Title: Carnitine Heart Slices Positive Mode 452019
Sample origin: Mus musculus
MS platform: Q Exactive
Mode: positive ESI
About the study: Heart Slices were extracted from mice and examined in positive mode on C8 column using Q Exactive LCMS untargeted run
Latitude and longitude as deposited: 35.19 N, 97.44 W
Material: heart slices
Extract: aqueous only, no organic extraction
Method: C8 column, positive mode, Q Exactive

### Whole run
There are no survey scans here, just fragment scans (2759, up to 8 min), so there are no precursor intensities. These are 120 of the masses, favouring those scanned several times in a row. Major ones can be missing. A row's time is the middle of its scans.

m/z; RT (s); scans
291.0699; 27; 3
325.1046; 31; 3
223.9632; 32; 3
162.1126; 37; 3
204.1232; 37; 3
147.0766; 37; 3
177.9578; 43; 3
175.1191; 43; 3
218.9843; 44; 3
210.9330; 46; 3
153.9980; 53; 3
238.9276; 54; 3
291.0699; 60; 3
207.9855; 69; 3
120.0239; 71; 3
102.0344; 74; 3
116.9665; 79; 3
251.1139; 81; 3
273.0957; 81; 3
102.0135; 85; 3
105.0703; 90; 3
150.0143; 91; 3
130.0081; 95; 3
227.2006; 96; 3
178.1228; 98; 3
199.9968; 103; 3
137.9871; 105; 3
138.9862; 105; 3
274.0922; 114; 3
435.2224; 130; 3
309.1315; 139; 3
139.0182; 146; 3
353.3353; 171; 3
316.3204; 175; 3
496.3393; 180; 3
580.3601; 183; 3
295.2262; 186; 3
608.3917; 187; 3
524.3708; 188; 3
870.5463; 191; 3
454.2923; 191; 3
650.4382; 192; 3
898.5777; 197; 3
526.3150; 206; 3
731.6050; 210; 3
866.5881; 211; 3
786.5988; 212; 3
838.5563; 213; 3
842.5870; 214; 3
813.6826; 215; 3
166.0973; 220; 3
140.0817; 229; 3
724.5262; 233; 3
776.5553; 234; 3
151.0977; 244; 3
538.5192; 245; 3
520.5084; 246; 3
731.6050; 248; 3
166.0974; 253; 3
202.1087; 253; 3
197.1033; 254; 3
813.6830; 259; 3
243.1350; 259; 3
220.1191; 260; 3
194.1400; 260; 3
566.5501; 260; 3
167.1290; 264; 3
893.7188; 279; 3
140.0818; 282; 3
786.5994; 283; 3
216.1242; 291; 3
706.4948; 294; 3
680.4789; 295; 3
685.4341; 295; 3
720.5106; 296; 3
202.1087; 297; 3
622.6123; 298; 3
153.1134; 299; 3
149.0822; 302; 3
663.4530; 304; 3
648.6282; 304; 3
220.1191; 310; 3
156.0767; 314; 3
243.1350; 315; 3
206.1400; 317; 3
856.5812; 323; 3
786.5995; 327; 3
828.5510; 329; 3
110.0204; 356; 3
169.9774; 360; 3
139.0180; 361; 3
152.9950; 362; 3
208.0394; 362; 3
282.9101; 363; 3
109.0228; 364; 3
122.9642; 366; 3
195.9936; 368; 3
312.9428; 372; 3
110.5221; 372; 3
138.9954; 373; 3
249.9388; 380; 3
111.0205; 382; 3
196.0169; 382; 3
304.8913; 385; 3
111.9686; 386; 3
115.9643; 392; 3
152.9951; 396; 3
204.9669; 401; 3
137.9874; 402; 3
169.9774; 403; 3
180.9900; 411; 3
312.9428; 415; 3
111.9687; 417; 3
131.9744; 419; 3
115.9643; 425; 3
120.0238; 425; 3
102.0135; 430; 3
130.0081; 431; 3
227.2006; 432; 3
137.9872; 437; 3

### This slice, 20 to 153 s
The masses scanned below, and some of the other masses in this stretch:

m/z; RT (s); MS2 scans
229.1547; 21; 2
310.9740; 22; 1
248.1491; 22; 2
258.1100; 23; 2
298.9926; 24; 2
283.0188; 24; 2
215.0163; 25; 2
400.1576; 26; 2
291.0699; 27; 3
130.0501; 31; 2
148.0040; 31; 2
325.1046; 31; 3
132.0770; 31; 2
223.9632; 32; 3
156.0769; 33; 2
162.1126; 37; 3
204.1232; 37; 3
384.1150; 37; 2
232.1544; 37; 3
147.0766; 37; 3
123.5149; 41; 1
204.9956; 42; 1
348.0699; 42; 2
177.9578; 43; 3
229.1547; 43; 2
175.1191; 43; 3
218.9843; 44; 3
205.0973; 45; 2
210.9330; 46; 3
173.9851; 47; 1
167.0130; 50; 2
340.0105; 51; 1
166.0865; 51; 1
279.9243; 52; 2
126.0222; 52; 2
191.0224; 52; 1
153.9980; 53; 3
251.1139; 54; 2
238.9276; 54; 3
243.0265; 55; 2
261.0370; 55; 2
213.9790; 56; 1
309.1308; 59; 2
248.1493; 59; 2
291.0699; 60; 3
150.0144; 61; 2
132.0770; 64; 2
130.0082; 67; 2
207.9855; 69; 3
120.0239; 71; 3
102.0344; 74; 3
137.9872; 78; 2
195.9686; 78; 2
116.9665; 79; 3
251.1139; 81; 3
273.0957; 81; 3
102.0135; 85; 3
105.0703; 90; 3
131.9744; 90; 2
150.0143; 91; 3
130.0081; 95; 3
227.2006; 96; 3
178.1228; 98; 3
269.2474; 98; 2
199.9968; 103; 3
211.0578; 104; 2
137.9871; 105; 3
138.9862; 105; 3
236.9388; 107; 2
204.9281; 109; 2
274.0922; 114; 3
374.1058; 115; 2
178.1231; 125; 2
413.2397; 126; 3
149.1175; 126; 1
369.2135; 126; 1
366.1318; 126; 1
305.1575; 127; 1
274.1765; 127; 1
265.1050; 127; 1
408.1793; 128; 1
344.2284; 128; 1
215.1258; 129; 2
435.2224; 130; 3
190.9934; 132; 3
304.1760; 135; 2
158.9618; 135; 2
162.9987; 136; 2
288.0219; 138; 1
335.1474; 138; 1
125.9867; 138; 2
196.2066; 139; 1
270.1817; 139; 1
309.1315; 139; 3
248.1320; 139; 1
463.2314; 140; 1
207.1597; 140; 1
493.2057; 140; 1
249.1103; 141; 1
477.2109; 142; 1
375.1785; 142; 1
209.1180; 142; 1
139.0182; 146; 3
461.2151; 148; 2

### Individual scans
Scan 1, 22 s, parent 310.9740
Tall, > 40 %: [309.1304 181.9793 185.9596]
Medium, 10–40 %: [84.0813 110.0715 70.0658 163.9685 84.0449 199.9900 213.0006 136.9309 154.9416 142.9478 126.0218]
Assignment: By mass alone: 110.0715 C5H8N3+, 84.0813 C5H10N+, 84.0449 C4H6NO+, 70.0658 C4H8N+. Commonly read as 110.0715 (histidine immonium), 84.0813 (lysine or pipecolate immonium), 84.0449 (glutamate or glutamine fragment), though other structures fit.

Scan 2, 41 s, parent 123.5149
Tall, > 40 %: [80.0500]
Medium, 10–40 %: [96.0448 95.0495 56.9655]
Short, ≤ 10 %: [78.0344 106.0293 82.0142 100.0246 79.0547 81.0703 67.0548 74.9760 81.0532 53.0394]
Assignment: Unassigned.

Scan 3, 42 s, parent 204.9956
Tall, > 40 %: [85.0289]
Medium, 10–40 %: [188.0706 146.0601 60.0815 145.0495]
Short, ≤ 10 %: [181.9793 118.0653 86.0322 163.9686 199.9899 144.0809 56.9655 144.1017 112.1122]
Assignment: No annotation.

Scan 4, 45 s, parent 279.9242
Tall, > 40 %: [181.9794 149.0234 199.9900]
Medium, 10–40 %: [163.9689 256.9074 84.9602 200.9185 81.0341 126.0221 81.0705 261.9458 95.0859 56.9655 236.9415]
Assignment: Unknown.

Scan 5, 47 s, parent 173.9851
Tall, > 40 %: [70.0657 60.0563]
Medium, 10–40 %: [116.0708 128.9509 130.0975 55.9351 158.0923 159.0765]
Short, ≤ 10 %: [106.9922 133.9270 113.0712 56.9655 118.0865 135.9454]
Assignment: No confident match or formula.

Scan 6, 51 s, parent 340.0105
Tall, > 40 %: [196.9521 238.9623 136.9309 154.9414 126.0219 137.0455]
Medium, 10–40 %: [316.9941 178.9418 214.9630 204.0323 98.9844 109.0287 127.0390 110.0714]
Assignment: Neutral losses: C8H13NO5 to 136.9309. By mass alone: 110.0714 C5H8N3+, 109.0287 C6H5O2+. Commonly read as 110.0714 (histidine immonium), though other structures fit.

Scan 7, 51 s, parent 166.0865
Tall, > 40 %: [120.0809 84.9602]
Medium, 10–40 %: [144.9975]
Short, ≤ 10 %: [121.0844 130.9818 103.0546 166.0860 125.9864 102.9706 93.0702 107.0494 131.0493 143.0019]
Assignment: [M+H]+ of C9H11NO2; best candidate, uncertain: Phenylalanine, NC(Cc1ccccc1)C(=O)O. Some main peaks are unassigned, so the spectrum may be mixed.

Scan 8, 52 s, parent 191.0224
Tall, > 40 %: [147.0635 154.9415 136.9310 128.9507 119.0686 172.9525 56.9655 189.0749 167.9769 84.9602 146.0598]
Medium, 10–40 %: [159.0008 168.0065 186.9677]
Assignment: Unassigned.

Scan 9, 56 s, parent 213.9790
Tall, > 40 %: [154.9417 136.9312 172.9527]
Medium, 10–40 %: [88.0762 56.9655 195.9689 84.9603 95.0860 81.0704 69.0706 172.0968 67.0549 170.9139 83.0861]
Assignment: Neutral losses: H2O to 195.9689.

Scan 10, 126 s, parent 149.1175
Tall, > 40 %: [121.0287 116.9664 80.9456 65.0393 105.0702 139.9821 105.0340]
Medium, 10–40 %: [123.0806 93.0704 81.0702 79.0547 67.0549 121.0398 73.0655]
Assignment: Ion formula probably C7H17O3+. The call may need more than this one scan.

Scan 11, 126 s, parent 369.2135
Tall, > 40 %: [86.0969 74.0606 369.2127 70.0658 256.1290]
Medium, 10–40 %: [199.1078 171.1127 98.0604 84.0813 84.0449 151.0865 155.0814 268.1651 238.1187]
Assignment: Ion formula probably C17H29N4O5+. (p = 0.69).
Peaks: m/z 369.2127 C17H29N4O5+ (precursor); m/z 268.1651 C13H22N3O3+ (C4H7NO2 lost); m/z 256.1290 C11H18N3O4+ (C6H11NO lost); m/z 238.1187 C11H16N3O3+ (C6H13NO2 lost); m/z 199.1078 C9H15N2O3+ (C8H14N2O2 lost); m/z 171.1127 C8H15N2O2+ (C9H14N2O3 lost); m/z 155.0814 C7H11N2O2+; m/z 151.0865 C8H11N2O+; m/z 98.0604 C5H8NO+; m/z 86.0969 C5H12N+; m/z 84.0813 C5H10N+; m/z 84.0449 C4H6NO+; m/z 74.0606 C3H8NO+; m/z 70.0658 C4H8N+

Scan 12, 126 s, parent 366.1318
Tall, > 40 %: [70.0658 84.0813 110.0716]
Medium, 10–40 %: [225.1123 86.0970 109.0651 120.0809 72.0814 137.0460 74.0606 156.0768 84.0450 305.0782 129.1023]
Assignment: Candidate ion formulas, none certain: C13H24N3O7S+ 0.08. By mass alone: 156.0768 C6H10N3O2+, 120.0809 C8H10N+, 110.0716 C5H8N3+, 109.0651 C7H9O+, 86.0970 C5H12N+, 84.0813 C5H10N+, 84.0450 C4H6NO+, 74.0606 C3H8NO+, 72.0814 C4H10N+, 70.0658 C4H8N+. Commonly read as 120.0809 (phenylalanine immonium), 110.0716 (histidine immonium), 84.0813 (lysine or pipecolate immonium), though other structures fit.

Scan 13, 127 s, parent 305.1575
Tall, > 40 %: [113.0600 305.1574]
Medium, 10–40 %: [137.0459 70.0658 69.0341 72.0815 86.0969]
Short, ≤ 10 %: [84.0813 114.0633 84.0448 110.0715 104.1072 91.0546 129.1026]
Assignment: By mass alone: 113.0600 C6H9O2+, 86.0969 C5H12N+, 84.0813 C5H10N+, 84.0448 C4H6NO+, 72.0815 C4H10N+, 70.0658 C4H8N+, 69.0341 C4H5O+. Commonly read as 70.0658 (proline immonium), though other structures fit.

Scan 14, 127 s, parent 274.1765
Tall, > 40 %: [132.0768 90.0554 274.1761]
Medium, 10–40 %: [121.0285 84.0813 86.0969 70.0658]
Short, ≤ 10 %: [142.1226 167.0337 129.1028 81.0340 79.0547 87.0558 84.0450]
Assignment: Candidate ion formulas, none certain: C12H24N3O4+ 0.67. Top candidate: [M+H]+ of C12H23N3O4. Under C12H24N3O4+: fragments: 142.1226 C8H16NO+, 132.0768 C4H10N3O2+, 129.1028 C6H13N2O+, 121.0285 C7H5O2+, 90.0554 C3H8NO2+, 87.0558 C3H7N2O+, 86.0969 C5H12N+, 84.0813 C5H10N+, 84.0450 C4H6NO+, 81.0340 C5H5O+, 79.0547 C6H7+, 70.0658 C4H8N+.

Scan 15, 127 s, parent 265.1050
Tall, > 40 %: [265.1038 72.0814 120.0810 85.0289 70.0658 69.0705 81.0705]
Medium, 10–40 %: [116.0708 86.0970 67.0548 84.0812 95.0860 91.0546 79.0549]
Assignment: By mass alone: 120.0810 C8H10N+, 116.0708 C5H10NO2+, 95.0860 C7H11+, 91.0546 C7H7+, 86.0970 C5H12N+, 85.0289 C4H5O2+, 84.0812 C5H10N+, 81.0705 C6H9+, 79.0549 C6H7+, 72.0814 C4H10N+, 70.0658 C4H8N+, 69.0705 C5H9+, 67.0548 C5H7+. Commonly read as 120.0810 (phenylalanine immonium), 91.0546 (benzyl or tropylium), 86.0970 (leucine or isoleucine immonium), though other structures fit.

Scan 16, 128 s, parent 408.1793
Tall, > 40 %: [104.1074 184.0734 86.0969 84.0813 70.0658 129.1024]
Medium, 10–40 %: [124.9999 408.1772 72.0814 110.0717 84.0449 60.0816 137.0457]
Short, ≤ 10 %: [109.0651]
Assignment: By mass alone: 110.0717 C5H8N3+, 109.0651 C7H9O+, 104.1074 C5H14NO+, 86.0969 C5H12N+, 84.0813 C5H10N+, 84.0449 C4H6NO+, 72.0814 C4H10N+, 70.0658 C4H8N+, 60.0816 C3H10N+. Commonly read as 110.0717 (histidine immonium), 104.1074 (choline), 84.0813 (lysine or pipecolate immonium), though other structures fit.

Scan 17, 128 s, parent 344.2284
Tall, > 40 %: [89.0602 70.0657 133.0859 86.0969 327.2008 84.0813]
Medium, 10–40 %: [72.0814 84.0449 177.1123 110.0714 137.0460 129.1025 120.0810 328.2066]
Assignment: Composition C14H34NO8+; not identified further. A better scan would help confirm this. (p = 0.94).
Peaks: m/z 327.2008 C14H31O8+ (NH3 lost); m/z 177.1123 C8H17O4+; m/z 133.0859 C6H13O3+; m/z 89.0602 C4H9O2+

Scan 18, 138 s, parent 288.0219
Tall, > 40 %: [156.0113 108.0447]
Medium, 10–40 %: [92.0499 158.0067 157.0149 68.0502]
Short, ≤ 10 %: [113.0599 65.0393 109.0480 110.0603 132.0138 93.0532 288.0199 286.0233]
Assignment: By mass alone: 108.0447 C6H6NO+, 68.0502 C4H6N+, 65.0393 C5H5+.

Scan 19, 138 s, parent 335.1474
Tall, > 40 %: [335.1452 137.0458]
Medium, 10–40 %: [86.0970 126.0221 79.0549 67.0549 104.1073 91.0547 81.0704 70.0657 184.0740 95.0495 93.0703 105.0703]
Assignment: By mass alone: 105.0703 C8H9+, 104.1073 C5H14NO+, 95.0495 C6H7O+, 93.0703 C7H9+, 91.0547 C7H7+, 86.0970 C5H12N+, 81.0704 C6H9+, 79.0549 C6H7+, 70.0657 C4H8N+, 67.0549 C5H7+. Commonly read as 104.1073 (choline), 91.0547 (benzyl or tropylium), 70.0657 (proline immonium), though other structures fit.

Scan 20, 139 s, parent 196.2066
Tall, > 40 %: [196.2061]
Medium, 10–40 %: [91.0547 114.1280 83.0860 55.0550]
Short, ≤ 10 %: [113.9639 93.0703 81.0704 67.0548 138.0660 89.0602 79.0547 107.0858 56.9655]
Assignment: Likely formula C13H25N ([M+H]+, ion C13H26N+). (p = 0.82).
Peaks: m/z 196.2061 C13H26N+ (precursor); m/z 114.1280 C7H16N+ (C6H10 lost); m/z 107.0858 C8H11+; m/z 93.0703 C7H9+; m/z 83.0860 C6H11+ (C7H15N lost); m/z 81.0704 C6H9+ (C7H17N lost); m/z 79.0547 C6H7+; m/z 67.0548 C5H7+ (C8H19N lost); m/z 55.0550 C4H7+ (C9H19N lost)
Possible structures for C13H25N [M+H]+ (probability): N,N-Dicyclohexylmethylamine, CN(C1CCCCC1)C1CCCCC1, p=0.15; something else, p=0.85

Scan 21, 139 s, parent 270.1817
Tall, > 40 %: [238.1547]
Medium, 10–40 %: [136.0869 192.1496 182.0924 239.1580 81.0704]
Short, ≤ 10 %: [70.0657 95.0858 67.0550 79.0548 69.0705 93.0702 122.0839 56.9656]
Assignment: By mass alone: 136.0869 C7H10N3+, 95.0858 C7H11+, 93.0702 C7H9+, 81.0704 C6H9+, 79.0548 C6H7+, 70.0657 C4H8N+, 69.0705 C5H9+, 67.0550 C5H7+.

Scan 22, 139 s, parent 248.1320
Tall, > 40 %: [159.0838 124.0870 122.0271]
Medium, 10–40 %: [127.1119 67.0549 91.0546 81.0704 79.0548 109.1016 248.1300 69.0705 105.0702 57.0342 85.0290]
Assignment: Ion formula probably C11H22NO3S+. (p = 0.63).
Peaks: m/z 248.1300 C11H22NO3S+ (precursor); m/z 159.0838 C8H15OS+ (C3H7NO2 lost); m/z 127.1119 C8H15O+ (C3H7NO2S lost); m/z 122.0271 C3H8NO2S+ (C8H14O lost); m/z 109.1016 C8H13+ (C3H9NO3S lost); m/z 105.0702 C8H9+; m/z 91.0546 C7H7+; m/z 85.0290 C4H5O2+ (C7H17NOS lost); m/z 81.0704 C6H9+ (C5H13NO3S lost); m/z 79.0548 C6H7+; m/z 69.0705 C5H9+ (C6H13NO3S lost); m/z 67.0549 C5H7+ (C6H15NO3S lost); m/z 57.0342 C3H5O+ (C8H17NO2S lost)

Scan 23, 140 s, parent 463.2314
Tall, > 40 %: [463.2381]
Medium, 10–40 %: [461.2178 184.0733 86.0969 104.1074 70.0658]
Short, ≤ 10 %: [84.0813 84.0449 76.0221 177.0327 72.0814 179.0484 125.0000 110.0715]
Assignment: By mass alone: 110.0715 C5H8N3+, 104.1074 C5H14NO+, 86.0969 C5H12N+, 84.0813 C5H10N+, 84.0449 C4H6NO+, 72.0814 C4H10N+, 70.0658 C4H8N+. Commonly read as 104.1074 (choline), 84.0813 (lysine or pipecolate immonium), 84.0449 (glutamate or glutamine fragment), though other structures fit.

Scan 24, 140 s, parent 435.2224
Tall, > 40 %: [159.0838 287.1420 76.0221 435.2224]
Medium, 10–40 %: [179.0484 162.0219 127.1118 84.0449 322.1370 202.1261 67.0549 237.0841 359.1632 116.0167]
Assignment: By mass alone: 84.0449 C4H6NO+, 67.0549 C5H7+. Commonly read as 84.0449 (glutamate or glutamine fragment), though other structures fit.

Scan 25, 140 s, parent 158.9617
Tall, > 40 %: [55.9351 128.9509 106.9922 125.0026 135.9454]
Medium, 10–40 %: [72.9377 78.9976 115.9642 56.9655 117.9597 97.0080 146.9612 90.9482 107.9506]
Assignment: Likely salt cluster ion. (p = 0.80)

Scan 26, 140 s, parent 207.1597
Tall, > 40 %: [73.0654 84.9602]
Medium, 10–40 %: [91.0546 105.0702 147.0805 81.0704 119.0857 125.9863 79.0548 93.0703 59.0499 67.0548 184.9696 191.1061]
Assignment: Likely formula C10H22O4 ([M+H]+, ion C10H23O4+). (p = 0.78).
Peaks: m/z 119.0857 C9H11+; m/z 105.0702 C8H9+; m/z 93.0703 C7H9+; m/z 91.0546 C7H7+; m/z 81.0704 C6H9+; m/z 79.0548 C6H7+; m/z 73.0654 C4H9O+ (C6H14O3 lost); m/z 67.0548 C5H7+; m/z 59.0499 C3H7O+ (C7H16O3 lost)

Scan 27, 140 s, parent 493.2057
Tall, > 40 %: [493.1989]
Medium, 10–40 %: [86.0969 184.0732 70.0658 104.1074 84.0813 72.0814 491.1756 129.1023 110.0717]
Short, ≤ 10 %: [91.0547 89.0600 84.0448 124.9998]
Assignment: Candidate ion formulas, none certain: C19H34N4O9P+ 0.22. By mass alone: 110.0717 C5H8N3+, 104.1074 C5H14NO+, 91.0547 C7H7+, 89.0600 C4H9O2+, 86.0969 C5H12N+, 84.0813 C5H10N+, 84.0448 C4H6NO+, 72.0814 C4H10N+, 70.0658 C4H8N+. Commonly read as 110.0717 (histidine immonium), 104.1074 (choline), 91.0547 (benzyl or tropylium), though other structures fit.

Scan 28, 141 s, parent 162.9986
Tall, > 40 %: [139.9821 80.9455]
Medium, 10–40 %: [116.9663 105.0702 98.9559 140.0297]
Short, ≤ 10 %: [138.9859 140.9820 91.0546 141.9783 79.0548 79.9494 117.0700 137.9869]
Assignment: Likely inorganic or metal-containing ion. A better scan would help confirm this. (p = 0.71)

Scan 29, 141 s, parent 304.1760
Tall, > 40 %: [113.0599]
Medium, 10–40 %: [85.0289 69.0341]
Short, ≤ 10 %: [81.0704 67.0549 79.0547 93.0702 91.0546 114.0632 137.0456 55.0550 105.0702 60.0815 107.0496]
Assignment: Likely formula C14H22O6 ([M+NH4]+, ion C14H26NO6+). (p = 0.80).
Peaks: m/z 137.0456 C4H9O5+ (C10H17NO lost); m/z 113.0599 C6H9O2+ (C8H17NO4 lost); m/z 93.0702 C7H9+; m/z 91.0546 C7H7+; m/z 85.0289 C4H5O2+; m/z 81.0704 C6H9+; m/z 79.0547 C6H7+; m/z 69.0341 C4H5O+; m/z 67.0549 C5H7+; m/z 55.0550 C4H7+
Possible structures for C14H22O6 [M+NH4]+ (probability): C=C(C)C(=O)OCCOCCOCCOC(=O)C(=C)C, p=0.46; C=C(COCCOCC(=C)C(=O)OCC)C(=O)OCC, p=0.04; something else, p=0.50

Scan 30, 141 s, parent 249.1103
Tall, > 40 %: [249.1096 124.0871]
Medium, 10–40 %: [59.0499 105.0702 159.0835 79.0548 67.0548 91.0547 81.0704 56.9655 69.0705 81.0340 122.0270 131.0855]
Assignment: Ion formula probably C12H18NaO4+. Another ion of the same compound would help confirm this. (p = 0.59).
Peaks: m/z 249.1096 C12H18NaO4+ (precursor); m/z 131.0855 C10H11+; m/z 105.0702 C8H9+ (C4H9NaO4 lost); m/z 91.0547 C7H7+ (C5H11NaO4 lost); m/z 81.0704 C6H9+ (C6H9NaO4 lost); m/z 81.0340 C5H5O+ (C7H13NaO3 lost); m/z 79.0548 C6H7+ (C6H11NaO4 lost); m/z 69.0705 C5H9+ (C7H9NaO4 lost); m/z 67.0548 C5H7+ (C7H11NaO4 lost); m/z 59.0499 C3H7O+ (C9H11NaO3 lost)

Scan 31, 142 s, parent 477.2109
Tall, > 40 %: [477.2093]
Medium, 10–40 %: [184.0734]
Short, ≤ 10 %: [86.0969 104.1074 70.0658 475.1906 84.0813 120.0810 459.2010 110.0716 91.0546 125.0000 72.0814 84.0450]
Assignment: Neutral losses: H2O to 459.2010. By mass alone: 120.0810 C8H10N+, 110.0716 C5H8N3+, 104.1074 C5H14NO+, 91.0546 C7H7+, 86.0969 C5H12N+, 84.0813 C5H10N+, 84.0450 C4H6NO+, 72.0814 C4H10N+, 70.0658 C4H8N+. Commonly read as 120.0810 (phenylalanine immonium), 110.0716 (histidine immonium), 104.1074 (choline), though other structures fit.

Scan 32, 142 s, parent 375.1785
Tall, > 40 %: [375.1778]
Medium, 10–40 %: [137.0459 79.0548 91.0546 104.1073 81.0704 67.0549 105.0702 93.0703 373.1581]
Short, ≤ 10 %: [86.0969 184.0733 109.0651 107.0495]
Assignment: By mass alone: 109.0651 C7H9O+, 107.0495 C7H7O+, 105.0702 C8H9+, 104.1073 C5H14NO+, 93.0703 C7H9+, 91.0546 C7H7+, 86.0969 C5H12N+, 81.0704 C6H9+, 79.0548 C6H7+, 67.0549 C5H7+. Commonly read as 104.1073 (choline), 91.0546 (benzyl or tropylium), though other structures fit.

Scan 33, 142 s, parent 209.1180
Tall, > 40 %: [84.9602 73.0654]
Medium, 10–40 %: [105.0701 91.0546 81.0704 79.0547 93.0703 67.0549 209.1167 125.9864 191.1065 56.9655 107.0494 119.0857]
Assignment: Ion formula probably C12H17O3+. A better scan would help confirm this. (p = 0.87).
Peaks: m/z 209.1167 C12H17O3+ (precursor); m/z 191.1065 C12H15O2+ (H2O lost); m/z 119.0857 C9H11+ (C3H6O3 lost); m/z 107.0494 C7H7O+ (C5H10O2 lost); m/z 105.0701 C8H9+ (C4H8O3 lost); m/z 93.0703 C7H9+ (C5H8O3 lost); m/z 91.0546 C7H7+ (C5H10O3 lost); m/z 81.0704 C6H9+ (C6H8O3 lost); m/z 79.0547 C6H7+ (C6H10O3 lost); m/z 73.0654 C4H9O+ (C8H8O2 lost); m/z 67.0549 C5H7+ (C7H10O3 lost)

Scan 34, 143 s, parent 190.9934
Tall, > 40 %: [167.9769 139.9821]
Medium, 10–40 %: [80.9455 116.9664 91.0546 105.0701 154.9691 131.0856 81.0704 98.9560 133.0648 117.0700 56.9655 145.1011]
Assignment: Likely inorganic or metal-containing ion. A better scan would help confirm this. (p = 0.78)

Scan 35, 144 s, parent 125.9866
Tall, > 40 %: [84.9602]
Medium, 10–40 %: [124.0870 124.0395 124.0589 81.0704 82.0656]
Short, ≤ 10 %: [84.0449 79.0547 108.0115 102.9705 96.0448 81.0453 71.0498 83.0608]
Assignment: Unassigned.

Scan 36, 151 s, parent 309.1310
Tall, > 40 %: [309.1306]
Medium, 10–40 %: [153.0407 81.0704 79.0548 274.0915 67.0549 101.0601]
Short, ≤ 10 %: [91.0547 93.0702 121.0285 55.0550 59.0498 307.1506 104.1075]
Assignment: Appears at about the same time as scan 29, and the two masses fit one molecule, C14H22O6, as [M+NH4]+ there and [M+Na]+ here. Without that clue: By mass alone: 104.1075 C5H14NO+, 101.0601 C5H9O2+, 93.0702 C7H9+, 91.0547 C7H7+, 81.0704 C6H9+, 79.0548 C6H7+, 67.0549 C5H7+, 59.0498 C3H7O+, 55.0550 C4H7+. Commonly read as 104.1075 (choline), 91.0547 (benzyl or tropylium), though other structures fit.

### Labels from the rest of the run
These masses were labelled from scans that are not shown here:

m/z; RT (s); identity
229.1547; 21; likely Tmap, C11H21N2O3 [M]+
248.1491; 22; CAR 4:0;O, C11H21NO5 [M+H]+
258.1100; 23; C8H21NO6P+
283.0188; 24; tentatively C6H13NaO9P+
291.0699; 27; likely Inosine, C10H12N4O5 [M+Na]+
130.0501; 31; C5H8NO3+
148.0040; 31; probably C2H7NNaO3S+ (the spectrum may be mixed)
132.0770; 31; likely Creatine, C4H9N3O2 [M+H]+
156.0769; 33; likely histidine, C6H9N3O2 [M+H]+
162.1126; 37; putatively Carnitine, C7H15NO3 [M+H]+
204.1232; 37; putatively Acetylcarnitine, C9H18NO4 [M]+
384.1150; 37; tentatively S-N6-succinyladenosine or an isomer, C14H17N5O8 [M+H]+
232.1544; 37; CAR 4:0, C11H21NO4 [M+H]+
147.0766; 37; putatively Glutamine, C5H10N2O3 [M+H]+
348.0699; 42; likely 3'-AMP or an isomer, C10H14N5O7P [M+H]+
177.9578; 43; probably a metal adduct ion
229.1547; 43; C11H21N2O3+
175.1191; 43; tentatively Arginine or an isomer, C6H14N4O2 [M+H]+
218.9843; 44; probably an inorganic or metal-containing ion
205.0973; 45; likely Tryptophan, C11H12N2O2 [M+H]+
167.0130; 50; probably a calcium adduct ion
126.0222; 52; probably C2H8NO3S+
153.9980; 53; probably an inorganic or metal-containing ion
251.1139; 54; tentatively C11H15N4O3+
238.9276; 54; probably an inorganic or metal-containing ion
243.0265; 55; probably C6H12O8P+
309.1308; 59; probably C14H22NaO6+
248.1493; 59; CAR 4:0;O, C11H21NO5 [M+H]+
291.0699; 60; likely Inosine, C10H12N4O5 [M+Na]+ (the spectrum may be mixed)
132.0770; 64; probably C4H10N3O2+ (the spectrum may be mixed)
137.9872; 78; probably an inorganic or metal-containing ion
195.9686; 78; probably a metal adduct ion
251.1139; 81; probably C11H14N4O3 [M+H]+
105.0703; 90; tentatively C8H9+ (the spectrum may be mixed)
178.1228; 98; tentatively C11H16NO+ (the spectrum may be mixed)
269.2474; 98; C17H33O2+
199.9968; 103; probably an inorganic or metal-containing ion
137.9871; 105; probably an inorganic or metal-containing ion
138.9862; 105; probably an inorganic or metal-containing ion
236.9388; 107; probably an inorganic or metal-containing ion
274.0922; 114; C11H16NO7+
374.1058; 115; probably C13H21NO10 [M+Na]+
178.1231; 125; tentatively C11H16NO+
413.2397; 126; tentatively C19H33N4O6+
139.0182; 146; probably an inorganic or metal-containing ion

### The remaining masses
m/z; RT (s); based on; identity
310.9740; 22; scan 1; unassigned
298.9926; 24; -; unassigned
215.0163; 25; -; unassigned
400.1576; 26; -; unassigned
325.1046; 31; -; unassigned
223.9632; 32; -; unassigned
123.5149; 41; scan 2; unassigned
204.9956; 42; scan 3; unassigned
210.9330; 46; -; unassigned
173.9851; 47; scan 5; unassigned
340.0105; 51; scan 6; unassigned
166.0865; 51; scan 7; tentatively Phenylalanine, C9H11NO2 [M+H]+ (the spectrum may be mixed)
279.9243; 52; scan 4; unassigned
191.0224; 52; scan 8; unassigned
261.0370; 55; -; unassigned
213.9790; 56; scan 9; unassigned
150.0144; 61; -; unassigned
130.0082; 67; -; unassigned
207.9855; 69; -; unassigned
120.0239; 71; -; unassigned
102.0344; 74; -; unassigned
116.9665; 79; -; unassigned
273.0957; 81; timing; probably [M+Na]+ of the molecule that gives 251.1139 (C11H14N4O3)
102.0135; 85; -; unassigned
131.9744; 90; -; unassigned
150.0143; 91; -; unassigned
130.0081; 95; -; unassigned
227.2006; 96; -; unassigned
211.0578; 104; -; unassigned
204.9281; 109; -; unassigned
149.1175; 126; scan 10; tentatively C7H17O3+
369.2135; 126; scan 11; tentatively C17H29N4O5+
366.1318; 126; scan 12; unassigned
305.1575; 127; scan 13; unassigned
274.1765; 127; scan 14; unassigned
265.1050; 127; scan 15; unassigned
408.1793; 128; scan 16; unassigned
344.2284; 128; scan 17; probably C14H34NO8+
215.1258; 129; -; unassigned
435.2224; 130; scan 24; unassigned
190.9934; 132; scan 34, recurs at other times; probably an inorganic or metal-containing ion (perhaps background, or a peak's tail)
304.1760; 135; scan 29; probably C14H22O6 [M+NH4]+
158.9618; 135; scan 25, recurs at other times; probably a salt cluster ion (perhaps background, or a peak's tail)
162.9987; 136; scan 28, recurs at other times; probably an inorganic or metal-containing ion (perhaps background, or a peak's tail)
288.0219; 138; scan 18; unassigned
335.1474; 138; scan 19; unassigned
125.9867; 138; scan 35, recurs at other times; unassigned (perhaps background, or a peak's tail)
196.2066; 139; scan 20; probably C13H25N [M+H]+
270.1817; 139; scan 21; unassigned
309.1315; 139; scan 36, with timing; probably [M+Na]+ of the molecule that gives 304.1760 (C14H22O6)
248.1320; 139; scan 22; tentatively C11H22NO3S+
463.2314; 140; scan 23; unassigned
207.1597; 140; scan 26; probably C10H22O4 [M+H]+
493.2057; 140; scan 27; unassigned
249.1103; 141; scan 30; tentatively C12H18NaO4+
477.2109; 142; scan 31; unassigned
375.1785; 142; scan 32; unassigned
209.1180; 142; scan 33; tentatively C12H17O3+
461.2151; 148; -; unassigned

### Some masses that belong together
- At 81 s, 2 masses probably come from one molecule, C11H14N4O3: 251.1139 [M+H]+ and 273.0957 [M+Na]+.
- At 135 s, 2 masses probably come from one molecule, C14H22O6: 304.1760 [M+NH4]+ and 309.1315 [M+Na]+.